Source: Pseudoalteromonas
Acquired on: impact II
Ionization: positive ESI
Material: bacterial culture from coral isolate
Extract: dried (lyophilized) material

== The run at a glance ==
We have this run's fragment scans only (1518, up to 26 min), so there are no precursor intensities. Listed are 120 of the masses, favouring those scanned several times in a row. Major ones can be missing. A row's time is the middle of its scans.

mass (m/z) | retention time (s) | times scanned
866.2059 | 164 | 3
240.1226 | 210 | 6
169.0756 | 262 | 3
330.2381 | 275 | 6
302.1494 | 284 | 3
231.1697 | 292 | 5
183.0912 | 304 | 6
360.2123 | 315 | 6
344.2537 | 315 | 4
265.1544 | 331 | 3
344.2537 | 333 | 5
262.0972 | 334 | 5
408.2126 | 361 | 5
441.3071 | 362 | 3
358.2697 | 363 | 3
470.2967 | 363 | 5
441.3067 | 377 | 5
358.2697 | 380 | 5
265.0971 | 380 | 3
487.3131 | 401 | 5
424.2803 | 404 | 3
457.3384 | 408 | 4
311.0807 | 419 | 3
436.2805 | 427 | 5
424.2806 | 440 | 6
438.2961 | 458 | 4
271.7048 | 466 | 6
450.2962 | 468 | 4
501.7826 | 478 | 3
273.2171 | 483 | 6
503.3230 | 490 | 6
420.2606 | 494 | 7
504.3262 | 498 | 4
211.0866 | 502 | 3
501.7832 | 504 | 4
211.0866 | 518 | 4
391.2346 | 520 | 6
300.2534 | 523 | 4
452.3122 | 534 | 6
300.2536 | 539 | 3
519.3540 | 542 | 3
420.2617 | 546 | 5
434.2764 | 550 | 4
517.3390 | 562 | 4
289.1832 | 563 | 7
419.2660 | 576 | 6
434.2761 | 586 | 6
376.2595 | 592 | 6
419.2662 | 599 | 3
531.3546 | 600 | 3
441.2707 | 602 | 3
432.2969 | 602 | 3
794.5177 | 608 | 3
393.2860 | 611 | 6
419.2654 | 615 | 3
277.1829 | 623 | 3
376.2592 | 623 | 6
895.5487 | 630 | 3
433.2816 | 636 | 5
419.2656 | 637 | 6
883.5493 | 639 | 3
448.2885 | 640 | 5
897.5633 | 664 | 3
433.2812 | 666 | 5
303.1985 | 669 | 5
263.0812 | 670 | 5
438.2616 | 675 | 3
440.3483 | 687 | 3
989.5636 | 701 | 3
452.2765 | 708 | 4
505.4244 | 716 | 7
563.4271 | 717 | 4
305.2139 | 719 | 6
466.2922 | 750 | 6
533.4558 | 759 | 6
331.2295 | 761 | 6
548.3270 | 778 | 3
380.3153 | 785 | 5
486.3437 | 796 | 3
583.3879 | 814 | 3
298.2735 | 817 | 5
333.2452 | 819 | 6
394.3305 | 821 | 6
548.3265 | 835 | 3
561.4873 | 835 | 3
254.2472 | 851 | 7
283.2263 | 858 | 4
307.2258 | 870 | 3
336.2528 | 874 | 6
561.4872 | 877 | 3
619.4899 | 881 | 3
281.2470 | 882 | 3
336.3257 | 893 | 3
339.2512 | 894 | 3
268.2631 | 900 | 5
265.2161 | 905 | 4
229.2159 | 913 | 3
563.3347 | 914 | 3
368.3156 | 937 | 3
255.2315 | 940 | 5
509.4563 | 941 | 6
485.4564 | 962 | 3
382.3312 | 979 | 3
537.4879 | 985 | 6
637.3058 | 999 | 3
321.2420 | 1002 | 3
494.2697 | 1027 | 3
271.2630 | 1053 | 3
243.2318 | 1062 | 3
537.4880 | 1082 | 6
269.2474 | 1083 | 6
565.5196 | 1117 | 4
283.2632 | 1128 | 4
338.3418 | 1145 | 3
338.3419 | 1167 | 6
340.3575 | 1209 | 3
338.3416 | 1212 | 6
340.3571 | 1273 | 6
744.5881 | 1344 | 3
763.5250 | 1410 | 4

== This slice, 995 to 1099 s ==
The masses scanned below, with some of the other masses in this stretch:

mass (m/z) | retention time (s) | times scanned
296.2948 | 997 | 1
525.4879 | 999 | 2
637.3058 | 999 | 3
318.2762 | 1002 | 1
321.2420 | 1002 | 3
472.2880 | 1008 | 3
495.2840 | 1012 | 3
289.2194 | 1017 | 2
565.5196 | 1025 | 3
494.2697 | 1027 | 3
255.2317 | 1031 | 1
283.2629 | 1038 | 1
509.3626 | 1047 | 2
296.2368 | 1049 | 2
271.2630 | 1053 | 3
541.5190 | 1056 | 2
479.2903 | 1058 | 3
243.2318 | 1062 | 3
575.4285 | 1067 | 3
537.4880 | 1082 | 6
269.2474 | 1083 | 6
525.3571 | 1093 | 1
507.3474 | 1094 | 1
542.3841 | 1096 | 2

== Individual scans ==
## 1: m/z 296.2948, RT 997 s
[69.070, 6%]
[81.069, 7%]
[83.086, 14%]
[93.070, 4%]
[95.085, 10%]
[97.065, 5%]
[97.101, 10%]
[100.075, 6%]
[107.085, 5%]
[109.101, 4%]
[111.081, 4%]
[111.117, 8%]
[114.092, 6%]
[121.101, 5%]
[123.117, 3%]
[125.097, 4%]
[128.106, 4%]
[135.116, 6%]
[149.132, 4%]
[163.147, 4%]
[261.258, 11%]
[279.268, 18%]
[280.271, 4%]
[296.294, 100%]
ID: A weak lead: FA 19:1 amide, C19H37NO, [M+H]+. Confidence 0.60.
Peak assignments: m/z 296.294 C19H38NO+ (precursor) | m/z 279.268 C19H35O+ (loss of NH3) | m/z 261.258 C19H33+ (loss of H2O + NH3) | m/z 149.132 C11H17+ | m/z 135.116 C10H15+ | m/z 128.106 C7H14NO+ | m/z 123.117 C9H15+ | m/z 121.101 C9H13+ | m/z 114.092 C6H12NO+ | m/z 111.117 C8H15+ | m/z 111.081 C7H11O+ | m/z 109.101 C8H13+ | m/z 107.085 C8H11+ | m/z 100.075 C5H10NO+ | m/z 97.101 C7H13+ | m/z 97.065 C6H9O+ | m/z 95.085 C7H11+ | m/z 93.070 C7H9+ | m/z 83.086 C6H11+ | m/z 81.069 C6H9+ | m/z 69.070 C5H9+

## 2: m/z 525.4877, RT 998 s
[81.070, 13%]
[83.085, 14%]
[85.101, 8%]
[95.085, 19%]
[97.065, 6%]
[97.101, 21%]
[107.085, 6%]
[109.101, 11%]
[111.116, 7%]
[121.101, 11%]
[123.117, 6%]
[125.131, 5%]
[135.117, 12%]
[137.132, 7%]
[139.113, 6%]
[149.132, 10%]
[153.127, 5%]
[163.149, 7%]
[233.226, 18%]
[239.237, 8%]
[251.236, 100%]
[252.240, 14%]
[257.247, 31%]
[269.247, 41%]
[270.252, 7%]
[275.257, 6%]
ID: Composition C33H65O4+; not identified further. Confidence 0.96. Class: Fatty Acyls.
Peak assignments: m/z 275.257 C16H35O3+ | m/z 269.247 C17H33O2+ | m/z 257.247 C16H33O2+ | m/z 251.236 C17H31O+ | m/z 239.237 C16H31O+ | m/z 233.226 C17H29+ | m/z 163.149 C12H19+ | m/z 153.127 C10H17O+ | m/z 149.132 C11H17+ | m/z 139.113 C9H15O+ | m/z 137.132 C10H17+ | m/z 135.117 C10H15+ | m/z 123.117 C9H15+ | m/z 121.101 C9H13+ | m/z 111.116 C8H15+ | m/z 109.101 C8H13+ | m/z 107.085 C8H11+ | m/z 97.101 C7H13+ | m/z 97.065 C6H9O+ | m/z 95.085 C7H11+ | m/z 85.101 C6H13+ | m/z 83.085 C6H11+ | m/z 81.070 C6H9+

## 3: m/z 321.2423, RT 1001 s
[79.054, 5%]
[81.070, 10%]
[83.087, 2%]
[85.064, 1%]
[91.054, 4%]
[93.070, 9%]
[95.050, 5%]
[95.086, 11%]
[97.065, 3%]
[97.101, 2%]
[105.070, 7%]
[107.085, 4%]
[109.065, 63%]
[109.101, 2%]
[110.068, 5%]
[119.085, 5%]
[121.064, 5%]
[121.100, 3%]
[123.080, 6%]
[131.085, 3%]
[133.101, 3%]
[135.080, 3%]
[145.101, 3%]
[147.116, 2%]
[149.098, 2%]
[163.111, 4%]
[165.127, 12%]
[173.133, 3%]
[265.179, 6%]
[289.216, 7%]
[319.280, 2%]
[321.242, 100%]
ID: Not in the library, but it fragments like FA 18:3 methyl ester offset by +27.9949 = +CO. So [M+H]+ of C20H32O3. The link is tentative.
Peak assignments: m/z 321.242 C20H33O3+ (precursor) | m/z 289.216 C19H29O2+ (loss of CH4O) | m/z 165.127 C11H17O+ | m/z 163.111 C11H15O+ | m/z 147.116 C11H15+ | m/z 145.101 C11H13+ | m/z 135.080 C9H11O+ | m/z 133.101 C10H13+ | m/z 131.085 C10H11+ | m/z 123.080 C8H11O+ | m/z 121.100 C9H13+ | m/z 121.064 C8H9O+ | m/z 119.085 C9H11+ | m/z 109.101 C8H13+ | m/z 109.065 C7H9O+ | m/z 107.085 C8H11+ | m/z 105.070 C8H9+ | m/z 97.101 C7H13+ | m/z 97.065 C6H9O+ | m/z 95.086 C7H11+ | m/z 95.050 C6H7O+ | m/z 93.070 C7H9+ | m/z 91.054 C7H7+ | m/z 85.064 C5H9O+ | m/z 81.070 C6H9+ | m/z 79.054 C6H7+

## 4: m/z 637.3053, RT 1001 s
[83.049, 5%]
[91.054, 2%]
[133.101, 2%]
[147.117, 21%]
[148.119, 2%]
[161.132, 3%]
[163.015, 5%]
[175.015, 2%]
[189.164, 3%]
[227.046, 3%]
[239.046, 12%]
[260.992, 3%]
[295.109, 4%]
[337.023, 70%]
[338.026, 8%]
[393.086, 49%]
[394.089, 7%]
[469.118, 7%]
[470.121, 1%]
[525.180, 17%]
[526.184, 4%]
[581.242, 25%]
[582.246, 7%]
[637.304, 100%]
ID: Best ion formula, uncertain: C33H51O8P2+. Confidence 0.58.
Structure candidates for C33H50O8P2 [M+H]+, most likely first: CC(C)(C)c1ccc(OP2(=O)OCC3(CO2)COP(=O)(Oc2ccc(C(C)(C)C)cc2C(C)(C)C)OC3)c(C(C)(C)C)c1, p=47% | other, p=53%
Peak assignments: m/z 637.304 C33H51O8P2+ (precursor) | m/z 581.242 C29H43O8P2+ (loss of C4H8) | m/z 525.180 C25H35O8P2+ | m/z 469.118 C21H27O8P2+ | m/z 393.086 C15H23O8P2+ | m/z 337.023 C11H15O8P2+ | m/z 295.109 C15H20O4P+ | m/z 239.046 C11H12O4P+ | m/z 163.015 C5H8O4P+ | m/z 147.117 C11H15+ | m/z 83.049 C5H7O+

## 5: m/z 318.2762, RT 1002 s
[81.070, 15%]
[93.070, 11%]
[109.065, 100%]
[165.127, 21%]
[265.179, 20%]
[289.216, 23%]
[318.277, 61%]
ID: Elutes with scan 1, and the two masses fit one molecule, C19H37NO, as [M+H]+ there and [M+Na]+ here. A weak lead: FA 19:1 amide, C19H37NO, [M+Na]+. Another ion of the same compound would help confirm this. Confidence 0.55.
Peak assignments: m/z 318.277 C19H37NNaO+ (precursor) | m/z 165.127 C11H17O+ | m/z 109.065 C7H9O+ | m/z 93.070 C7H9+ | m/z 81.070 C6H9+

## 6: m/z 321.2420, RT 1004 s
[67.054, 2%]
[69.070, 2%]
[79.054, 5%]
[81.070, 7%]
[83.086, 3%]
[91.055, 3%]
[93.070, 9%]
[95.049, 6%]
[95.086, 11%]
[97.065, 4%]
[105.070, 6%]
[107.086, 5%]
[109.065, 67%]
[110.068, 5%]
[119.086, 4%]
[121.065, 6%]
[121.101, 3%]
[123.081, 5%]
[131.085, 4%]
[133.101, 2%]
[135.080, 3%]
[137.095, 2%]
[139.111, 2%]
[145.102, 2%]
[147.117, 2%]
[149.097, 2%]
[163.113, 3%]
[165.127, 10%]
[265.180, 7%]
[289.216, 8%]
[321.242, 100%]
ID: Composition C20H33O3+; not identified further. Confidence 1.00.
Peak assignments: m/z 321.242 C20H33O3+ (precursor) | m/z 289.216 C19H29O2+ (loss of CH4O) | m/z 265.180 C16H25O3+ (loss of C4H8) | m/z 165.127 C11H17O+ | m/z 135.080 C9H11O+ | m/z 131.085 C10H11+ | m/z 123.081 C8H11O+ | m/z 121.101 C9H13+ | m/z 121.065 C8H9O+ | m/z 119.086 C9H11+ | m/z 109.065 C7H9O+ | m/z 107.086 C8H11+ | m/z 105.070 C8H9+ | m/z 97.065 C6H9O+ | m/z 95.086 C7H11+ | m/z 95.049 C6H7O+ | m/z 93.070 C7H9+ | m/z 81.070 C6H9+ | m/z 79.054 C6H7+

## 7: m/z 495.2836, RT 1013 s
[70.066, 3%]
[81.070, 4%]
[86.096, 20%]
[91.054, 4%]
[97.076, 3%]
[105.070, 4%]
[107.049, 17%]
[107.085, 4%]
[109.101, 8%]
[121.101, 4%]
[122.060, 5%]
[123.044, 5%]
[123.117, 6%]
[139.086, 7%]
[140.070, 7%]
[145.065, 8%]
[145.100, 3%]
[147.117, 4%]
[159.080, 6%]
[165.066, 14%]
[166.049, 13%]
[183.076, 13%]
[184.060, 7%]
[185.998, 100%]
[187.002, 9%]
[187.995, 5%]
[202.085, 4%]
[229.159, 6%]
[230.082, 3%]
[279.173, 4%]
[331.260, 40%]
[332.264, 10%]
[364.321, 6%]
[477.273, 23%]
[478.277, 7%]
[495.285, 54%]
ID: Best ion formula, uncertain: C29H39N2O5+. A better scan would help confirm this.

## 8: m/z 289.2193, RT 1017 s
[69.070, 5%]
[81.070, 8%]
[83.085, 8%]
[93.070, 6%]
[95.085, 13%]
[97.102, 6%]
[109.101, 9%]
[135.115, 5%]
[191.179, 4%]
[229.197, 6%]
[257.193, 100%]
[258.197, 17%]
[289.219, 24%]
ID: Best ion formula, uncertain: C16H33O2S+. Confidence 0.64.
Structure candidates for C16H32O2S [M+H]+, most likely first: COC(=O)CCCCCCCCCCCCCCS (in silico), p=14% | other, p=86%
Peak assignments: m/z 289.219 C16H33O2S+ (precursor) | m/z 257.193 C15H29OS+ (loss of CH4O) | m/z 229.197 C14H29S+ (loss of C2H4O2) | m/z 191.179 C14H23+ | m/z 109.101 C8H13+ | m/z 97.102 C7H13+ | m/z 95.085 C7H11+ | m/z 93.070 C7H9+ | m/z 83.085 C6H11+ | m/z 81.070 C6H9+ | m/z 69.070 C5H9+

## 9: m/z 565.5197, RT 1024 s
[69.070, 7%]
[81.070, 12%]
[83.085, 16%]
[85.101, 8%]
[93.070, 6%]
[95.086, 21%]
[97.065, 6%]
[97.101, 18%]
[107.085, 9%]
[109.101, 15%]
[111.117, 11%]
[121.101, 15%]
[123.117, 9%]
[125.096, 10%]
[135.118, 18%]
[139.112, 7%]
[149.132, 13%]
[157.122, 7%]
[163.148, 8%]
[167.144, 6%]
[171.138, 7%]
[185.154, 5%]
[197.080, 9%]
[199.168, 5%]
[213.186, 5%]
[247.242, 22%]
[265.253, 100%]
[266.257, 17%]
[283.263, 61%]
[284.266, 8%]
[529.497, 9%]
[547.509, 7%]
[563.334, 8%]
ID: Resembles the [M+H]+ spectrum of DG 36:2 (m/z 621.5453); the precursor differs by -C3H4O. So [M+H]+ of C36H68O4. The formula is firmer than the structure.
Peak assignments: m/z 547.509 C36H67O3+ (loss of H2O) | m/z 529.497 C36H65O2+ (loss of 2 H2O) | m/z 283.263 C18H35O2+ | m/z 265.253 C18H33O+ | m/z 247.242 C18H31+ | m/z 199.168 C12H23O2+ | m/z 171.138 C10H19O2+ | m/z 167.144 C11H19O+ | m/z 163.148 C12H19+ | m/z 157.122 C9H17O2+ | m/z 149.132 C11H17+ | m/z 139.112 C9H15O+ | m/z 135.118 C10H15+ | m/z 125.096 C8H13O+ | m/z 123.117 C9H15+ | m/z 121.101 C9H13+ | m/z 111.117 C8H15+ | m/z 109.101 C8H13+ | m/z 97.101 C7H13+ | m/z 95.086 C7H11+ | m/z 85.101 C6H13+ | m/z 83.085 C6H11+ | m/z 81.070 C6H9+ | m/z 69.070 C5H9+

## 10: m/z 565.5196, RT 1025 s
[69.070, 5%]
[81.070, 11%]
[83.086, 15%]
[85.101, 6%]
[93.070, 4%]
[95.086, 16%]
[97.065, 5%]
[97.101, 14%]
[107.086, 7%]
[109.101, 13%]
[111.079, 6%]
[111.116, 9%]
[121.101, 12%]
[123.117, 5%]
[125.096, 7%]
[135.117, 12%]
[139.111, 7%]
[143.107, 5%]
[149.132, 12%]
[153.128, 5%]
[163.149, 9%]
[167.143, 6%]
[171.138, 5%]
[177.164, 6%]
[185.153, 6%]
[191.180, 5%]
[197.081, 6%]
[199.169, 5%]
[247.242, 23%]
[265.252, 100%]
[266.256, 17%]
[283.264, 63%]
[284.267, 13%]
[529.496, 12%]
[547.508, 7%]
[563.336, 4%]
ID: Composition C36H69O4+; not identified further. Confidence 1.00. Class: Fatty Acyls.
Peak assignments: m/z 547.508 C36H67O3+ (loss of H2O) | m/z 529.496 C36H65O2+ (loss of 2 H2O) | m/z 283.264 C18H35O2+ | m/z 265.252 C18H33O+ | m/z 247.242 C18H31+ | m/z 199.169 C12H23O2+ | m/z 191.180 C14H23+ | m/z 185.153 C11H21O2+ | m/z 177.164 C13H21+ | m/z 171.138 C10H19O2+ | m/z 167.143 C11H19O+ | m/z 163.149 C12H19+ | m/z 153.128 C10H17O+ | m/z 149.132 C11H17+ | m/z 143.107 C8H15O2+ | m/z 139.111 C9H15O+ | m/z 135.117 C10H15+ | m/z 125.096 C8H13O+ | m/z 123.117 C9H15+ | m/z 121.101 C9H13+ | m/z 111.116 C8H15+ | m/z 111.079 C7H11O+ | m/z 109.101 C8H13+ | m/z 107.086 C8H11+ | m/z 97.101 C7H13+ | m/z 97.065 C6H9O+ | m/z 95.086 C7H11+ | m/z 93.070 C7H9+ | m/z 85.101 C6H13+ | m/z 83.086 C6H11+ | m/z 81.070 C6H9+ | m/z 69.070 C5H9+

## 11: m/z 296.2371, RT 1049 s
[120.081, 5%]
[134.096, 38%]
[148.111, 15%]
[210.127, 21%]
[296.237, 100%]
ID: Likely formula C21H29N ([M+H]+, ion C21H30N+). Confidence 0.96.
Peak assignments: m/z 296.237 C21H30N+ (precursor) | m/z 210.127 C15H16N+ (loss of C6H14) | m/z 148.111 C10H14N+ | m/z 134.096 C9H12N+ | m/z 120.081 C8H10N+

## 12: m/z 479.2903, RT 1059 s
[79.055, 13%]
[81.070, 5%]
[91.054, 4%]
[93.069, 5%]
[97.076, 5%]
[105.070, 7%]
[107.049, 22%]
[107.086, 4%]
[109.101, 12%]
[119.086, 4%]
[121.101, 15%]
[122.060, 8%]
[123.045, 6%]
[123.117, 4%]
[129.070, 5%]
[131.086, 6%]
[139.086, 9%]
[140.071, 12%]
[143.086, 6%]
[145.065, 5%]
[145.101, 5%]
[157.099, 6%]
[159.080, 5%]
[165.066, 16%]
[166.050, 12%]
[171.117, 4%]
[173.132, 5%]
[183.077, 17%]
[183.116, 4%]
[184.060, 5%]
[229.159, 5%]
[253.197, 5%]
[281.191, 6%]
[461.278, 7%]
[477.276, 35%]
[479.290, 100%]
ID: Likely formula C29H38N2O4 ([M+H]+, ion C29H39N2O4+). Confidence 0.99.
Structure candidates for C29H38N2O4 [M+H]+, most likely first: Ikarugamycin, CCC1C(C)CC2C1C=CC1C3CC=CC(=O)NCCCC4NC(=O)C(=C(O)C=CC3CC12)C4=O, p=46% | pactamide C, CCC1CC2CC3C=CC=CC(=O)NCCCC4NC(=O)C(=C4O)C(=O)C=CC=CCC3C2C1C, p=9% | other, p=45%
Peak assignments: m/z 479.290 C29H39N2O4+ (precursor) | m/z 461.278 C29H37N2O3+ (loss of H2O) | m/z 229.159 C16H21O+ | m/z 184.060 C8H10NO4+ | m/z 183.077 C8H11N2O3+ | m/z 173.132 C13H17+ | m/z 171.117 C13H15+ | m/z 166.050 C8H8NO3+ | m/z 165.066 C8H9N2O2+ | m/z 159.080 C11H11O+ | m/z 145.101 C11H13+ | m/z 145.065 C10H9O+ | m/z 143.086 C11H11+ | m/z 140.071 C7H10NO2+ | m/z 139.086 C7H11N2O+ | m/z 131.086 C10H11+ | m/z 129.070 C10H9+ | m/z 123.117 C9H15+ | m/z 123.045 C7H7O2+ | m/z 122.060 C7H8NO+ | m/z 121.101 C9H13+ | m/z 119.086 C9H11+ | m/z 109.101 C8H13+ | m/z 107.086 C8H11+ | m/z 107.049 C7H7O+ | m/z 105.070 C8H9+ | m/z 97.076 C5H9N2+ | m/z 93.069 C7H9+ | m/z 91.054 C7H7+ | m/z 81.070 C6H9+ | m/z 79.055 C6H7+

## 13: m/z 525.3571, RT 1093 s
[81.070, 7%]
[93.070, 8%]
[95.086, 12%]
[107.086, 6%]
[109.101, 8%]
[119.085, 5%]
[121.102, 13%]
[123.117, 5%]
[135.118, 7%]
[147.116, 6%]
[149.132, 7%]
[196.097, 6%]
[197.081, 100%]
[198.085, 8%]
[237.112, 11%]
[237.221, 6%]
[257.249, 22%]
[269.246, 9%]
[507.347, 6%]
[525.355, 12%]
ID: Best ion formula, uncertain: C33H49O5+. Another ion of the same compound would help confirm this. Confidence 0.80.
Peak assignments: m/z 525.355 C33H49O5+ (precursor) | m/z 507.347 C33H47O4+ (loss of H2O) | m/z 237.221 C16H29O+ | m/z 237.112 C13H17O4+ | m/z 197.081 C10H13O4+ | m/z 149.132 C11H17+ | m/z 147.116 C11H15+ | m/z 123.117 C9H15+ | m/z 121.102 C9H13+ | m/z 119.085 C9H11+ | m/z 109.101 C8H13+ | m/z 107.086 C8H11+ | m/z 95.086 C7H11+ | m/z 93.070 C7H9+ | m/z 81.070 C6H9+

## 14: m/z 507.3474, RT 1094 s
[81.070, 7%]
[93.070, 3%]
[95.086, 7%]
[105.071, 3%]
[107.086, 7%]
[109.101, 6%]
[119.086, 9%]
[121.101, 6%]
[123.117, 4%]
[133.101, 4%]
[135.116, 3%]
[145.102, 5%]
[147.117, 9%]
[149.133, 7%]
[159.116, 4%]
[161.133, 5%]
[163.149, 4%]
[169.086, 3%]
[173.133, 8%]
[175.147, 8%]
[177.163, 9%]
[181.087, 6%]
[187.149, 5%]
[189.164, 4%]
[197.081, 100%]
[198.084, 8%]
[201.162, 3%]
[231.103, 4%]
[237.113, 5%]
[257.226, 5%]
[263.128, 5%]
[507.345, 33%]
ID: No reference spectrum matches. Formula: undetermined. Small ions: 173.133 C13H17+, 147.117 C11H15+, 145.102 C11H13+, 121.101 C9H13+, 119.086 C9H11+, 109.101 C8H13+, 107.086 C8H11+, 81.070 C6H9+.

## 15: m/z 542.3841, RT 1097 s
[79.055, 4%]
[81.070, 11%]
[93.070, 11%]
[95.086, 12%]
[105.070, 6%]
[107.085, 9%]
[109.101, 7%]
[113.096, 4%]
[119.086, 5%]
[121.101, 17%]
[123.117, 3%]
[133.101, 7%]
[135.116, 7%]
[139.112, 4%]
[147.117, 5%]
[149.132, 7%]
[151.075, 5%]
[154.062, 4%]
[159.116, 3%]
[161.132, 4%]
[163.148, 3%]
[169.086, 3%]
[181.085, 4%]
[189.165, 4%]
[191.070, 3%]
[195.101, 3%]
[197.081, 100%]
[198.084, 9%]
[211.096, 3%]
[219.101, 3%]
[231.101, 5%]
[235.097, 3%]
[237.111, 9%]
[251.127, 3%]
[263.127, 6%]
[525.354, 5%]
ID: Likely formula C33H48O5 ([M+NH4]+, ion C33H52NO5+). Confidence 0.71.
Peak assignments: m/z 263.127 C15H19O4+ | m/z 237.111 C13H17O4+ | m/z 231.101 C14H15O3+ | m/z 197.081 C10H13O4+ | m/z 181.085 C10H13O3+ | m/z 151.075 C9H11O2+ | m/z 149.132 C11H17+ | m/z 147.117 C11H15+ | m/z 139.112 C9H15O+ | m/z 135.116 C10H15+ | m/z 133.101 C10H13+ | m/z 121.101 C9H13+ | m/z 119.086 C9H11+ | m/z 109.101 C8H13+ | m/z 107.085 C8H11+ | m/z 105.070 C8H9+ | m/z 95.086 C7H11+ | m/z 93.070 C7H9+ | m/z 81.070 C6H9+

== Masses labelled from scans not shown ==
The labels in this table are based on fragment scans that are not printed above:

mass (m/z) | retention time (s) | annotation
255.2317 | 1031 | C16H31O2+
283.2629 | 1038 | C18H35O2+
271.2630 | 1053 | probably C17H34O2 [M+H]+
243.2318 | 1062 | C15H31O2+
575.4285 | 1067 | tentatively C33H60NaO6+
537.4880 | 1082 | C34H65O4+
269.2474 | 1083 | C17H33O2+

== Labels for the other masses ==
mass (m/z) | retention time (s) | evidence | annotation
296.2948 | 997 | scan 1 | tentatively FA 19:1 amide, C19H37NO [M+H]+, usually a lab contaminant
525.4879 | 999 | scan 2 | C33H65O4+
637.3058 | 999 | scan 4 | tentatively C33H51O8P2+
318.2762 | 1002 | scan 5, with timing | probably [M+Na]+ of the molecule that gives 296.2948 (tentatively FA 19:1 amide), usually a lab contaminant
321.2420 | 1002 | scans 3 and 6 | probably C20H32O3 [M+H]+
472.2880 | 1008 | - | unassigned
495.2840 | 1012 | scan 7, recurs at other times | tentatively C29H39N2O5+ (perhaps background, or a peak's tail)
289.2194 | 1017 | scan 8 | tentatively C16H33O2S+
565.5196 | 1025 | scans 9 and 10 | probably C36H68O4 [M+H]+
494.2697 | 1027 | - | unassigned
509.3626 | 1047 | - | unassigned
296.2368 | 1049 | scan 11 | probably C21H29N [M+H]+
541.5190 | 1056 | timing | probably [2M+H]+ of the molecule that gives 271.2630 (C17H34O2)
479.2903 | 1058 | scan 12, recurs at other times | probably C29H38N2O4 [M+H]+ (perhaps background, or a peak's tail)
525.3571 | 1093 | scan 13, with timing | probably [M+H]+ of the molecule that gives 542.3841 (C33H48O5)
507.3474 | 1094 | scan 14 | unassigned
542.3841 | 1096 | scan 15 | probably C33H48O5 [M+NH4]+

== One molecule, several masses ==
- At 997 s, 2 masses probably come from one molecule, tentatively FA 19:1 amide (C19H37NO), usually a lab contaminant: 296.2948 [M+H]+ and 318.2762 [M+Na]+.
- At 1053 s, 2 masses probably come from one molecule, C17H34O2: 271.2630 [M+H]+ and 541.5190 [2M+H]+.
- At 1096 s, 2 masses probably come from one molecule, C33H48O5: 542.3841 [M+NH4]+ and 525.3571 [M+H]+.